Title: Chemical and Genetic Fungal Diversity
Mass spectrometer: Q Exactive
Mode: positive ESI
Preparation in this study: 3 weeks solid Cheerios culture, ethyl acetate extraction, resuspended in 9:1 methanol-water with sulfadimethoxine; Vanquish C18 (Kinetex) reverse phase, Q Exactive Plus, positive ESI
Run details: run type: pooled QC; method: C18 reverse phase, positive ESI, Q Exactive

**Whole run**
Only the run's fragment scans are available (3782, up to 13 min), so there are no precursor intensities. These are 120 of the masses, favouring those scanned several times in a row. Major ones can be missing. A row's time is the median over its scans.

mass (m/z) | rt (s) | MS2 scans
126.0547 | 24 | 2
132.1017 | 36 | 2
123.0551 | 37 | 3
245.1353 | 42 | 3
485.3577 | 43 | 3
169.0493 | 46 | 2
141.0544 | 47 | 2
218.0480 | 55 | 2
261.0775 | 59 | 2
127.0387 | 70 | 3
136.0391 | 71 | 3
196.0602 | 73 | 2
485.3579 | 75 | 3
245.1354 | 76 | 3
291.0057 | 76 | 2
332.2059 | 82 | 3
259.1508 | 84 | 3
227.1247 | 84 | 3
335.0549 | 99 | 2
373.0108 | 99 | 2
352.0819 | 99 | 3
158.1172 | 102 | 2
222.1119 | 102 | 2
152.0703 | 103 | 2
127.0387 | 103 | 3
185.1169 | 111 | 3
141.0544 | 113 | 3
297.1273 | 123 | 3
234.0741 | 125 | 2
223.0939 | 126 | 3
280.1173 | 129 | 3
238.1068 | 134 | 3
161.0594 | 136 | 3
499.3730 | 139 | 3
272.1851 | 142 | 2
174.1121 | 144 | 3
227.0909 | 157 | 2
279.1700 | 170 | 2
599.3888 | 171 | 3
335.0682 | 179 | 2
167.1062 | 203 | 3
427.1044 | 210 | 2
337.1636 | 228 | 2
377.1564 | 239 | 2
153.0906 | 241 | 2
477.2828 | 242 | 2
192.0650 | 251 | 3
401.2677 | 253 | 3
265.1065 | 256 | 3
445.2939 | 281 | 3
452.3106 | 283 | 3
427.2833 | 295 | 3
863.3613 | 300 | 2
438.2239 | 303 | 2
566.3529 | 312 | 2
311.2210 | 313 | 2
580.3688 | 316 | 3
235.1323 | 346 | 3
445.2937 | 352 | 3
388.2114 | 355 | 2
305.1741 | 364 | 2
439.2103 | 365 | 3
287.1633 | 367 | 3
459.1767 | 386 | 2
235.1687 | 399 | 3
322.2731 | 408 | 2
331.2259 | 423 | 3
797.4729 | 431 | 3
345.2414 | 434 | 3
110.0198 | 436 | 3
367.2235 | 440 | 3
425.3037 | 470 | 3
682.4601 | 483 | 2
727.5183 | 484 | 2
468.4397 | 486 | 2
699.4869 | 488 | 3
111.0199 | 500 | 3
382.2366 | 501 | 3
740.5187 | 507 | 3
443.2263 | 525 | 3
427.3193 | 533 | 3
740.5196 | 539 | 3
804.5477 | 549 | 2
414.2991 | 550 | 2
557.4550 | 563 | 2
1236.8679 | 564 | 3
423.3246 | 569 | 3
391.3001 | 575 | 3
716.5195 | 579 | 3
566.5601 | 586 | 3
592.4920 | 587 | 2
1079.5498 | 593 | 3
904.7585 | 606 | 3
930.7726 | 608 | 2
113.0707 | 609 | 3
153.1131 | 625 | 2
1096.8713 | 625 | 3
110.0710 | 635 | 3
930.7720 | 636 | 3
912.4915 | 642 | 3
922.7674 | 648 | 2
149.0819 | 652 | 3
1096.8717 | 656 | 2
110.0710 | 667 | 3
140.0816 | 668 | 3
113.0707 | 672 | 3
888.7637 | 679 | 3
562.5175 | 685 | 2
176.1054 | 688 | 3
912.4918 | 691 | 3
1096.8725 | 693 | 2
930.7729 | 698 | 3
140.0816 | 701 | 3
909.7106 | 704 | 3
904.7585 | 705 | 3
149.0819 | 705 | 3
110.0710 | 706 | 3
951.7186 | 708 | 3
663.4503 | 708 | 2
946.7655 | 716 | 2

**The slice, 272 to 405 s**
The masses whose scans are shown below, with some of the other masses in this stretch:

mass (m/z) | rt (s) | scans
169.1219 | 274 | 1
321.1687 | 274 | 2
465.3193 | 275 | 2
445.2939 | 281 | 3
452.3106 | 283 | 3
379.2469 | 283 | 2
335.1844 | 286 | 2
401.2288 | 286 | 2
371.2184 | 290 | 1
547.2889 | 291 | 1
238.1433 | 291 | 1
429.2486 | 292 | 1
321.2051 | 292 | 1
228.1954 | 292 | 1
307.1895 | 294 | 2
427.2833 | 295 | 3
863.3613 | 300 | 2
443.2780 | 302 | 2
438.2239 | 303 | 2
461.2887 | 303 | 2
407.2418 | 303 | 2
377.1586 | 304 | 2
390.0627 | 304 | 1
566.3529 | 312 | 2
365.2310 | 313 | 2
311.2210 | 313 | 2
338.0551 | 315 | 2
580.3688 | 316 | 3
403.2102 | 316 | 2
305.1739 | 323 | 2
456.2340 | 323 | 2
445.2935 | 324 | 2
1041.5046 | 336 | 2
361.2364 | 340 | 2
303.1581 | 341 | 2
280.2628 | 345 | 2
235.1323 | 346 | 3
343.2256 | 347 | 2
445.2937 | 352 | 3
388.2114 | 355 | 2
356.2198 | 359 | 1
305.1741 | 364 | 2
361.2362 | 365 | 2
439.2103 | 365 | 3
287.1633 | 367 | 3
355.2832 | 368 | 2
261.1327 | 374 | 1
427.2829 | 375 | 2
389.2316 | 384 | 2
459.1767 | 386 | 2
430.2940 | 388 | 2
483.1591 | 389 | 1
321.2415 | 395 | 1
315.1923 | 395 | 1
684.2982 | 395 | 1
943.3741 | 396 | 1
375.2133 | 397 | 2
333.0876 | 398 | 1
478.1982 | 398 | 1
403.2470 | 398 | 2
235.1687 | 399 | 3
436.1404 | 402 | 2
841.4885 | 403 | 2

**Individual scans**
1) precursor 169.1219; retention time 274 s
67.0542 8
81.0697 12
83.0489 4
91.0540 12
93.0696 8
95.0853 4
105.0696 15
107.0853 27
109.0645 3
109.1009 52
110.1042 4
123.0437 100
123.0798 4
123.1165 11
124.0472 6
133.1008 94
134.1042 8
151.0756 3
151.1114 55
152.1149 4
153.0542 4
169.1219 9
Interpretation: Likely formula C10H16O2 ([M+H]+, ion C10H17O2+). Estimated probability 0.92. Class: Lactones.
Peak formulas, by exact mass:
- 67.0542 C5H7+
- 81.0697 C6H9+ loss of C4H8O2
- 91.0540 C7H7+
- 93.0696 C7H9+ loss of C3H8O2
- 105.0696 C8H9+
- 107.0853 C8H11+ loss of C2H6O2
- 109.1009 C8H13+ loss of C2H4O2
- 123.1165 C9H15+ loss of CH2O2
- 133.1008 C10H13+ loss of 2 H2O
- 151.1114 C10H15O+ loss of H2O
- 169.1219 C10H17O2+ precursor

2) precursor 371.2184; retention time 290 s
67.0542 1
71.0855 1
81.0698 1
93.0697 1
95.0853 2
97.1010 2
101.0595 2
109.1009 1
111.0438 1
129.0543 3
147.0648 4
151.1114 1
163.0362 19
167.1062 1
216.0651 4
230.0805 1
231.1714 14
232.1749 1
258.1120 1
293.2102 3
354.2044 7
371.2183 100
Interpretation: Likely formula C21H32O4 ([M+Na]+, ion C21H32NaO4+). Estimated probability 0.98.
Peak formulas, by exact mass:
- 67.0542 C5H7+
- 71.0855 C5H11+
- 81.0698 C6H9+
- 93.0697 C7H9+
- 95.0853 C7H11+
- 97.1010 C7H13+
- 101.0595 C5H9O2+
- 109.1009 C8H13+
- 111.0438 C6H7O2+
- 129.0543 C6H9O3+
- 147.0648 C6H11O4+
- 151.1114 C10H15O+
- 163.0362 C7H8NaO3+
- 167.1062 C10H15O2+
- 231.1714 C14H24NaO+
- 293.2102 C18H29O3+ loss of C3H3NaO
- 371.2183 C21H32NaO4+ precursor

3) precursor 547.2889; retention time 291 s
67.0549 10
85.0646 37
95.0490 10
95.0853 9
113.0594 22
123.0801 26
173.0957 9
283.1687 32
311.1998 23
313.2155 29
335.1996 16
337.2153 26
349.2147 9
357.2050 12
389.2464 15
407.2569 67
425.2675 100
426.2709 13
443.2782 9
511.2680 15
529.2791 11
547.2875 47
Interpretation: Best ion formula, uncertain: C30H43O9+. Estimated probability 0.59.
Peak formulas, by exact mass:
- 67.0549 C5H7+
- 85.0646 C5H9O+
- 95.0490 C6H7O+
- 95.0853 C7H11+
- 113.0594 C6H9O2+
- 123.0801 C8H11O+
- 173.0957 C12H13O+
- 283.1687 C19H23O2+
- 311.1998 C21H27O2+
- 313.2155 C21H29O2+
- 335.1996 C23H27O2+
- 337.2153 C23H29O2+
- 349.2147 C24H29O2+
- 357.2050 C22H29O4+
- 389.2464 C27H33O2+
- 407.2569 C27H35O3+
- 425.2675 C27H37O4+
- 443.2782 C27H39O5+
- 511.2680 C30H39O7+ loss of 2 H2O
- 529.2791 C30H41O8+ loss of H2O
- 547.2875 C30H43O9+ precursor

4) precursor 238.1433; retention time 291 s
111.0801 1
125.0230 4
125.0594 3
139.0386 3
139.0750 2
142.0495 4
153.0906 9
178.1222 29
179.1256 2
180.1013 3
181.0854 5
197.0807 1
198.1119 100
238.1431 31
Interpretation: Composition C13H20NO3+; not identified further. Estimated probability 1.00.
Peak formulas, by exact mass:
- 125.0230 C6H5O3+
- 153.0906 C9H13O2+ loss of C4H7NO
- 178.1222 C11H16NO+ loss of C2H4O2
- 181.0854 C10H13O3+ loss of C3H7N
- 198.1119 C10H16NO3+ loss of C3H4
- 238.1431 C13H20NO3+ precursor

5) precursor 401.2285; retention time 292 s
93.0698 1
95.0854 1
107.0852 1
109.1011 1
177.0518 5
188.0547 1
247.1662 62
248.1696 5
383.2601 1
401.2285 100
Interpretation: Likely formula C22H34O5 ([M+Na]+, ion C22H34NaO5+). Estimated probability 1.00. Class: Prenol lipids.
Peak formulas, by exact mass:
- 177.0518 C8H10NaO3+
- 247.1662 C14H24NaO2+
- 401.2285 C22H34NaO5+ precursor
Possible structures for C22H34O5 [M+Na]+ (probability):
- Tricycloalternarene 7b, COC1CCC2=C(CC3C(C(C)CCC(O)C(C)(C)O)=CCC3(C)O2)C1=O 0.09
- Tricycloalternarene 7a, COC1CCC(=O)C2=C1OC1(C)CC=C(C(C)CCC(O)C(C)(C)O)C1C2 0.07
- something else 0.84

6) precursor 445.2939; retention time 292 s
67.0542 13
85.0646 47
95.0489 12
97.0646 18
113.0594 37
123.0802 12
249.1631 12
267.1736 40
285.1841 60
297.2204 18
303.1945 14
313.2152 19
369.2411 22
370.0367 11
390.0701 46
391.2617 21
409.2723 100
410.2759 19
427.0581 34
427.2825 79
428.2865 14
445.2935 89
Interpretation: Composition C27H41O5+; not identified further. Estimated probability 0.94.
Peak formulas, by exact mass:
- 67.0542 C5H7+
- 85.0646 C5H9O+
- 95.0489 C6H7O+
- 97.0646 C6H9O+
- 113.0594 C6H9O2+
- 123.0802 C8H11O+
- 267.1736 C19H23O+
- 285.1841 C19H25O2+
- 297.2204 C21H29O+
- 303.1945 C19H27O3+
- 313.2152 C21H29O2+
- 369.2411 C24H33O3+ loss of C3H8O2
- 391.2617 C27H35O2+ loss of 3 H2O
- 409.2723 C27H37O3+ loss of 2 H2O
- 427.2825 C27H39O4+ loss of H2O
- 445.2935 C27H41O5+ precursor

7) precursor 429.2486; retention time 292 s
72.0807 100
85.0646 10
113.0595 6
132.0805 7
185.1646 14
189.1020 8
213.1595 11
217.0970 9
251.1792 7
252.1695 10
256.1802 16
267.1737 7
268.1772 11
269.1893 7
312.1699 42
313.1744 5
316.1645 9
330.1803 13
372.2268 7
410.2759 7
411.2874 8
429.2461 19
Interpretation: Composition C23H33N4O4+; not identified further. Estimated probability 0.93.
Peak formulas, by exact mass:
- 72.0807 C4H10N+
- 85.0646 C5H9O+
- 113.0595 C6H9O2+
- 132.0805 C9H10N+
- 185.1646 C10H21N2O+
- 189.1020 C11H13N2O+
- 213.1595 C11H21N2O2+
- 217.0970 C12H13N2O2+
- 251.1792 C19H23+
- 252.1695 C13H22N3O2+
- 256.1802 C16H22N3+
- 267.1737 C19H23O+
- 268.1772 C14H24N2O3+•
- 269.1893 C19H25O+
- 312.1699 C18H22N3O2+
- 316.1645 C17H22N3O3+
- 330.1803 C18H24N3O3+ loss of C5H9NO
- 372.2268 C21H30N3O3+ loss of C2H3NO
- 429.2461 C23H33N4O4+ precursor

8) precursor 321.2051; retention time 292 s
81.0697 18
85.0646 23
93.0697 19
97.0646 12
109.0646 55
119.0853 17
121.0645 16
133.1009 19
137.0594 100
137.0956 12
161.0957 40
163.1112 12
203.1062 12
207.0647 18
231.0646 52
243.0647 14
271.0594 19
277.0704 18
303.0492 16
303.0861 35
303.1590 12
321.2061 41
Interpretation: Composition C19H29O4+; not identified further. Estimated probability 0.98.
Peak formulas, by exact mass:
- 81.0697 C6H9+
- 85.0646 C5H9O+
- 93.0697 C7H9+
- 97.0646 C6H9O+
- 109.0646 C7H9O+
- 119.0853 C9H11+
- 121.0645 C8H9O+
- 133.1009 C10H13+
- 137.0594 C8H9O2+
- 137.0956 C9H13O+
- 161.0957 C11H13O+
- 163.1112 C11H15O+
- 203.1062 C13H15O2+
- 207.0647 C11H11O4+
- 321.2061 C19H29O4+ precursor

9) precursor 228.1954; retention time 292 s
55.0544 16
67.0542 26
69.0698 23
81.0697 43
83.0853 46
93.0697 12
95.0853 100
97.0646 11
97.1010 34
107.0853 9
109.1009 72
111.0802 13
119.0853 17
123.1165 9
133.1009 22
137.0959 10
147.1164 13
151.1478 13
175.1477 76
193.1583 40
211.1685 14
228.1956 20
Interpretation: Composition C13H26NO2+; not identified further. Estimated probability 1.00. Class: Fatty Acyls.
Peak formulas, by exact mass:
- 55.0544 C4H7+
- 67.0542 C5H7+
- 69.0698 C5H9+
- 81.0697 C6H9+
- 83.0853 C6H11+
- 93.0697 C7H9+
- 95.0853 C7H11+
- 97.0646 C6H9O+
- 97.1010 C7H13+
- 107.0853 C8H11+
- 109.1009 C8H13+
- 111.0802 C7H11O+
- 119.0853 C9H11+
- 123.1165 C9H15+
- 133.1009 C10H13+
- 147.1164 C11H15+
- 151.1478 C11H19+ loss of C2H7NO2
- 175.1477 C13H19+ loss of 2 H2O + NH3
- 193.1583 C13H21O+ loss of H2O + NH3
- 211.1685 C13H23O2+ loss of NH3
- 228.1956 C13H26NO2+ precursor

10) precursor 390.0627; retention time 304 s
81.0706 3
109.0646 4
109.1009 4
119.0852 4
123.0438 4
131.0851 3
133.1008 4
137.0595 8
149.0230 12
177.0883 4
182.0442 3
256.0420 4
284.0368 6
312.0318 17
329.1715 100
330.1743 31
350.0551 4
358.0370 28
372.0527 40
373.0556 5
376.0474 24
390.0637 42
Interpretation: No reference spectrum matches. No formula scored well. Losses from the precursor: H2O to 372.0527, CH4O to 358.0370. Low-mass fragments fit 137.0595 C8H9O2+.

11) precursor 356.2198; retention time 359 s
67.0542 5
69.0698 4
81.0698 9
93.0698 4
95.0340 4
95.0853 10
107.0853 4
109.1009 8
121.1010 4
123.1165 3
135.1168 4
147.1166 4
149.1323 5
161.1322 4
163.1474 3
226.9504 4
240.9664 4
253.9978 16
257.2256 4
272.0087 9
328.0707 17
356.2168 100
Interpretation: Best ion formula, uncertain: C20H31NNaO3+. Another ion of the same compound would help confirm this. Estimated probability 0.70.
Peak formulas, by exact mass:
- 67.0542 C5H7+
- 69.0698 C5H9+
- 81.0698 C6H9+
- 93.0698 C7H9+
- 95.0853 C7H11+
- 107.0853 C8H11+
- 109.1009 C8H13+
- 121.1010 C9H13+
- 123.1165 C9H15+
- 135.1168 C10H15+
- 147.1166 C11H15+
- 149.1323 C11H17+
- 161.1322 C12H17+
- 163.1474 C12H19+
- 257.2256 C19H29+ loss of CH2NNaO3
- 356.2168 C20H31NNaO3+ precursor

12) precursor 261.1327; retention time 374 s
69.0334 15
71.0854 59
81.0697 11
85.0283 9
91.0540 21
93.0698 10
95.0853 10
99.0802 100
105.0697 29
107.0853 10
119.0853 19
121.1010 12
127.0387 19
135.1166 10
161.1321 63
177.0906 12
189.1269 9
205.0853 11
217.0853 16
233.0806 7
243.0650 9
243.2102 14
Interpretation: Best ion formula, uncertain: C12H21O6+. Estimated probability 0.73.
Peak formulas, by exact mass:
- 69.0334 C4H5O+
- 71.0854 C5H11+
- 81.0697 C6H9+
- 85.0283 C4H5O2+
- 91.0540 C7H7+
- 93.0698 C7H9+
- 95.0853 C7H11+
- 99.0802 C6H11O+
- 105.0697 C8H9+
- 107.0853 C8H11+
- 119.0853 C9H11+
- 121.1010 C9H13+
- 127.0387 C6H7O3+
- 135.1166 C10H15+
- 177.0906 C11H13O2+

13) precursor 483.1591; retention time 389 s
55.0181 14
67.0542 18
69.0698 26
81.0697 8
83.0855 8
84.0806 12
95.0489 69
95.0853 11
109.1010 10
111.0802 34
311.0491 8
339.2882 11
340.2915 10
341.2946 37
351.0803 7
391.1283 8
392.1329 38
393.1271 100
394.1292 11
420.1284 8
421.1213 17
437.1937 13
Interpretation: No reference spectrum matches. Tentative formulas, best first: C21H27N2O11+, score 0.20. Low-mass fragments fit 111.0802 C7H11O+, 109.1010 C8H13+, 95.0853 C7H11+, 95.0489 C6H7O+, 84.0806 C5H10N+, 83.0855 C6H11+, 81.0697 C6H9+, 69.0698 C5H9+, 67.0542 C5H7+, 55.0181 C3H3O+.

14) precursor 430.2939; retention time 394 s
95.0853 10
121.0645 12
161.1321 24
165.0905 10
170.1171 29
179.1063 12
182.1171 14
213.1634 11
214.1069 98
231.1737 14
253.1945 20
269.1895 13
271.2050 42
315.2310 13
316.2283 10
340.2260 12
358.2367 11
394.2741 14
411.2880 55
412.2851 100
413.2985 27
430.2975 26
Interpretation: Tentatively CCC(C)c1c(O)c(C(=O)C2C3C(C)CC(C)CC3C=CC2C2(C)OC2C)c(O)n1C (C26H39NO4, [M+H]+). Estimated probability 0.55.
Peak formulas, by exact mass:
- 95.0853 C7H11+
- 121.0645 C8H9O+
- 161.1321 C12H17+
- 165.0905 C10H13O2+
- 170.1171 C9H16NO2+
- 179.1063 C11H15O2+
- 182.1171 C10H16NO2+
- 213.1634 C16H21+
- 214.1069 C10H16NO4+
- 231.1737 C16H23O+
- 253.1945 C19H25+
- 269.1895 C19H25O+
- 271.2050 C19H27O+
- 315.2310 C21H31O2+
- 340.2260 C22H30NO2+ loss of C4H10O2
- 358.2367 C22H32NO3+ loss of C4H8O
- 394.2741 C26H36NO2+ loss of 2 H2O
- 412.2851 C26H38NO3+ loss of H2O
- 430.2975 C26H40NO4+ precursor
Possible structures for C26H39NO4 [M+H]+ (probability):
- CCC(C)c1c(O)c(C(=O)C2C3C(C)CC(C)CC3C=CC2C2(C)OC2C)c(O)n1C 0.55
- C=C(C(C)O)C1C=CC2CC(C)CC(C)C2C1C(O)=C1C(=O)C(C(C)CC)N(C)C1=O 0.06
- CC1=CC2CC(C)CC(C)C2C(C(=O)C2=C(O)C(C(C)C)N(C)C2=O)C1C1(C)OC1C 0.05
- CC(C)CC1C(=O)C(=C(O)C2C3C(C)CC(C)CC3C=CC2C2(C)OC2C)C(=O)N1C 0.03
- something else 0.31

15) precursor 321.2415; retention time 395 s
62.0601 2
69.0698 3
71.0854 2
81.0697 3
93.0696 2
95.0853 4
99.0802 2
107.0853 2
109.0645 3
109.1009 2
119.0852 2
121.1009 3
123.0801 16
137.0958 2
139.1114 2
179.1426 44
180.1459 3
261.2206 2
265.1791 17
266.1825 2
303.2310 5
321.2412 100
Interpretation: Tentatively the lipid FA 20:4;O (C20H32O3, [M+H]+). Estimated probability 0.53.
Peak formulas, by exact mass:
- 69.0698 C5H9+
- 71.0854 C5H11+
- 81.0697 C6H9+
- 93.0696 C7H9+
- 95.0853 C7H11+
- 107.0853 C8H11+
- 109.0645 C7H9O+
- 109.1009 C8H13+
- 119.0852 C9H11+
- 121.1009 C9H13+
- 123.0801 C8H11O+
- 137.0958 C9H13O+
- 179.1426 C12H19O+
- 265.1791 C16H25O3+ loss of C4H8
- 303.2310 C20H31O2+ loss of H2O
- 321.2412 C20H33O3+ precursor

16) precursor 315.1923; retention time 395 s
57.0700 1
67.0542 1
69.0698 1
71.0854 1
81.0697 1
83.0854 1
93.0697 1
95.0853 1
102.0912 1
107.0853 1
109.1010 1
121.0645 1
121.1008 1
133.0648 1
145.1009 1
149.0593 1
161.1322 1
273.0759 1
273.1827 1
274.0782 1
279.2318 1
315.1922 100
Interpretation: Likely formula C18H28O3 ([M+Na]+, ion C18H28NaO3+). Estimated probability 0.75.
Peak formulas, by exact mass:
- 57.0700 C4H9+
- 67.0542 C5H7+
- 69.0698 C5H9+
- 71.0854 C5H11+
- 81.0697 C6H9+
- 83.0854 C6H11+
- 93.0697 C7H9+
- 95.0853 C7H11+
- 107.0853 C8H11+
- 109.1010 C8H13+
- 121.0645 C8H9O+
- 121.1008 C9H13+
- 133.0648 C9H9O+
- 145.1009 C11H13+
- 149.0593 C9H9O2+
- 161.1322 C12H17+
- 273.1827 C16H26NaO2+ loss of C2H2O
- 315.1922 C18H28NaO3+ precursor

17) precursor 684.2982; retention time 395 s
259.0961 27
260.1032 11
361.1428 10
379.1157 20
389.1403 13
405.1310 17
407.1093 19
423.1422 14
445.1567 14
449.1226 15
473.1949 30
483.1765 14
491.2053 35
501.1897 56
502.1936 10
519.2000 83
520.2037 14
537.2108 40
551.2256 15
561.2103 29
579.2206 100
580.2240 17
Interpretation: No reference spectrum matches. No formula scored well.

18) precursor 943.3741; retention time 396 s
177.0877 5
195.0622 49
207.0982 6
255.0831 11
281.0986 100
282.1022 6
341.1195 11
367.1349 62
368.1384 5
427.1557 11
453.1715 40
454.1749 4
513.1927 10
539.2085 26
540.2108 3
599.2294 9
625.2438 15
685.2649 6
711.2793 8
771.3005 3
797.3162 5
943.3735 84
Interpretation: Likely formula C42H64O22 ([M+Na]+, ion C42H64NaO22+). Estimated probability 0.75.
Peak formulas, by exact mass:
- 177.0877 C9H14NaO2+
- 195.0622 C8H12NaO4+
- 207.0982 C10H16NaO3+
- 255.0831 C10H16NaO6+
- 281.0986 C12H18NaO6+
- 341.1195 C14H22NaO8+
- 367.1349 C16H24NaO8+
- 427.1557 C18H28NaO10+
- 453.1715 C20H30NaO10+
- 513.1927 C22H34NaO12+
- 539.2085 C24H36NaO12+
- 599.2294 C26H40NaO14+
- 625.2438 C28H42NaO14+
- 685.2649 C30H46NaO16+
- 711.2793 C32H48NaO16+
- 797.3162 C36H54NaO18+
- 943.3735 C42H64NaO22+ precursor
Possible structures for C42H64O22 [M+Na]+ (probability):
- CC(=O)OC(C)CC(=O)OC(C)CC(=O)OC(C)CC(=O)OC(C)CC(=O)OC(C)CC(=O)OC(C)CC(=O)OC(C)CC(=O)OC(C)CC(=O)OC(C)CC(=O)OC(C)CC(=O)O (in silico) 0.18
- something else 0.82

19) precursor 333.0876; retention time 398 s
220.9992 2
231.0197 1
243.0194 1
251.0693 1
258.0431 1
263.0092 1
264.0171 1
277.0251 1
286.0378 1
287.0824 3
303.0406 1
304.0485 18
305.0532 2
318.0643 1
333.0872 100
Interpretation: Reads as metal adduct ion. Estimated probability 0.68.

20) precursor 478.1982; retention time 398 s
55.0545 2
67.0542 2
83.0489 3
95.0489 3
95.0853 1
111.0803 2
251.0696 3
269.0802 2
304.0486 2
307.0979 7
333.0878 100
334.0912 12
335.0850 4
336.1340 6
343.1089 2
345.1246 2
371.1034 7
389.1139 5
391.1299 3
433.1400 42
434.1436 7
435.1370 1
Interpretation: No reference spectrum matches. Tentative formulas, best first: C24H33NO7P+, score 0.45. Losses from the precursor: C2H7N to 433.1400.

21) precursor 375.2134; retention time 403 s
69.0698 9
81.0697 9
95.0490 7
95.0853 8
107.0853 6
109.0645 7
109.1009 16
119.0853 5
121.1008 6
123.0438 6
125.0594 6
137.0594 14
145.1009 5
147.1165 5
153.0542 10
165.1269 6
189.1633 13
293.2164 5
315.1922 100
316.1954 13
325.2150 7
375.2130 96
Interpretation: Likely formula C20H32O5 ([M+Na]+, ion C20H32NaO5+). Estimated probability 0.91.
Peak formulas, by exact mass:
- 69.0698 C5H9+
- 81.0697 C6H9+
- 95.0490 C6H7O+
- 95.0853 C7H11+
- 107.0853 C8H11+
- 109.0645 C7H9O+
- 109.1009 C8H13+
- 119.0853 C9H11+
- 121.1008 C9H13+
- 123.0438 C7H7O2+
- 125.0594 C7H9O2+
- 137.0594 C8H9O2+
- 145.1009 C11H13+
- 147.1165 C11H15+
- 153.0542 C8H9O3+
- 165.1269 C11H17O+
- 189.1633 C14H21+
- 315.1922 C18H28NaO3+ loss of C2H4O2
- 375.2130 C20H32NaO5+ precursor
Possible structures for C20H32O5 [M+Na]+ (probability):
- CC(=O)OC1C(O)C2C(C)(C)CCCC2(C)C2C(=O)CC(C)OC12C 0.09
- 4-O-acetyl hygrophorone C12, CCCCCCCCCCCCC(=O)C1(O)C(=O)C=CC1OC(C)=O 0.05
- something else 0.86

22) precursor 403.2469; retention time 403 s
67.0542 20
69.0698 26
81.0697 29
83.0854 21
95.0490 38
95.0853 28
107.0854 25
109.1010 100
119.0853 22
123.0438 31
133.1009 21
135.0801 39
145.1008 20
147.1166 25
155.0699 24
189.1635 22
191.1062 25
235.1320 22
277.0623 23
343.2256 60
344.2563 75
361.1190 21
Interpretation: Likely formula C24H34O5 ([M+H]+, ion C24H35O5+). Estimated probability 0.85. Class: Prenol lipids.
Peak formulas, by exact mass:
- 67.0542 C5H7+
- 69.0698 C5H9+
- 81.0697 C6H9+
- 83.0854 C6H11+
- 95.0490 C6H7O+
- 95.0853 C7H11+
- 107.0854 C8H11+
- 109.1010 C8H13+
- 119.0853 C9H11+
- 123.0438 C7H7O2+
- 133.1009 C10H13+
- 135.0801 C9H11O+
- 145.1008 C11H13+
- 147.1166 C11H15+
- 155.0699 C8H11O3+
- 189.1635 C14H21+
- 191.1062 C12H15O2+
- 235.1320 C14H19O3+
- 343.2256 C22H31O3+ loss of C2H4O2

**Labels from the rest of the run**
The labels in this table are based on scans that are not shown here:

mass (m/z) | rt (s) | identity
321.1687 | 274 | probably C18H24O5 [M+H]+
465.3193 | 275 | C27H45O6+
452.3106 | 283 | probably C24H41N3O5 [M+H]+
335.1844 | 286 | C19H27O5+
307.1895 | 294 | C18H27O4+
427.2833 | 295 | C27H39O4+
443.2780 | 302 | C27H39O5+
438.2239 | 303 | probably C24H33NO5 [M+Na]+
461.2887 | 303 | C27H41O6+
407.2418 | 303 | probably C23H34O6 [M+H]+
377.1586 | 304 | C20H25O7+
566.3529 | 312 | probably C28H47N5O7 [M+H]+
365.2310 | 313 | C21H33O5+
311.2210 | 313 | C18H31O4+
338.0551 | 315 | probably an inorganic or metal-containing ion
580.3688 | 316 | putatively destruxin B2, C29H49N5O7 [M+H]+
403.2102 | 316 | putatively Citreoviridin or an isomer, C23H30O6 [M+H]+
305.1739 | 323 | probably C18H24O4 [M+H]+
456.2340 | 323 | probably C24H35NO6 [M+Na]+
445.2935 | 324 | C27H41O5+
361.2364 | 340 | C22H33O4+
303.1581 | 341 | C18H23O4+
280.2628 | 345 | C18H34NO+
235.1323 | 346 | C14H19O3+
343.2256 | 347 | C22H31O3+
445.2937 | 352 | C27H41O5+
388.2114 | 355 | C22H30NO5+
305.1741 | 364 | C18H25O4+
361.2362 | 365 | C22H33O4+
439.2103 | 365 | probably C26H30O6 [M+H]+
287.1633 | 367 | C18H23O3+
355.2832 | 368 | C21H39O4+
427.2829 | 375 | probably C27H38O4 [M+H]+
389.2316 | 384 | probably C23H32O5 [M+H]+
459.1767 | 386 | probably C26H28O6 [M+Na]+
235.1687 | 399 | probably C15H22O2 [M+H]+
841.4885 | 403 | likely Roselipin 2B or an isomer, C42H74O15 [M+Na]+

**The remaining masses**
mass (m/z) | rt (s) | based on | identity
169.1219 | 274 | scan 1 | probably C10H16O2 [M+H]+
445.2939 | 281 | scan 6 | C27H41O5+
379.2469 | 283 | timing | probably [M+H]+ of the molecule that gives 401.2288 (C22H34O5)
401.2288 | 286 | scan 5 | probably C22H34O5 [M+Na]+
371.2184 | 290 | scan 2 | probably C21H32O4 [M+Na]+
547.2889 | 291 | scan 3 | tentatively C30H43O9+
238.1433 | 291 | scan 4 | C13H20NO3+
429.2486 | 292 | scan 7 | C23H33N4O4+
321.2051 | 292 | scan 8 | C19H29O4+
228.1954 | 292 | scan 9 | C13H26NO2+
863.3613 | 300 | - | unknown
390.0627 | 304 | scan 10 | unknown
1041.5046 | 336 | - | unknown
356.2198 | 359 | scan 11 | tentatively C20H31NNaO3+
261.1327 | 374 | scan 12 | tentatively C12H21O6+
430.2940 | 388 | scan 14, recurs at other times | tentatively CCC(C)c1c(O)c(C(=O)C2C3C(C)CC(C)CC3C=CC2C2(C)OC2C)c(O)n1C, C26H39NO4 [M+H]+ (perhaps background, or a peak's tail)
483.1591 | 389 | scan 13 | unknown
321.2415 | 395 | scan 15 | tentatively FA 20:4;O, C20H32O3 [M+H]+
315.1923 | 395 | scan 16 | probably C18H28O3 [M+Na]+
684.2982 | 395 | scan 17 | unknown
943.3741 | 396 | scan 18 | probably C42H64O22 [M+Na]+
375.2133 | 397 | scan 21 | probably C20H32O5 [M+Na]+
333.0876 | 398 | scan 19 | probably a metal adduct ion
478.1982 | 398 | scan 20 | unknown
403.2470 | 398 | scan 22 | probably C24H34O5 [M+H]+
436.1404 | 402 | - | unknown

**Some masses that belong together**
- At 286 s, 2 masses probably come from one molecule, C22H34O5: 401.2288 [M+Na]+ and 379.2469 [M+H]+.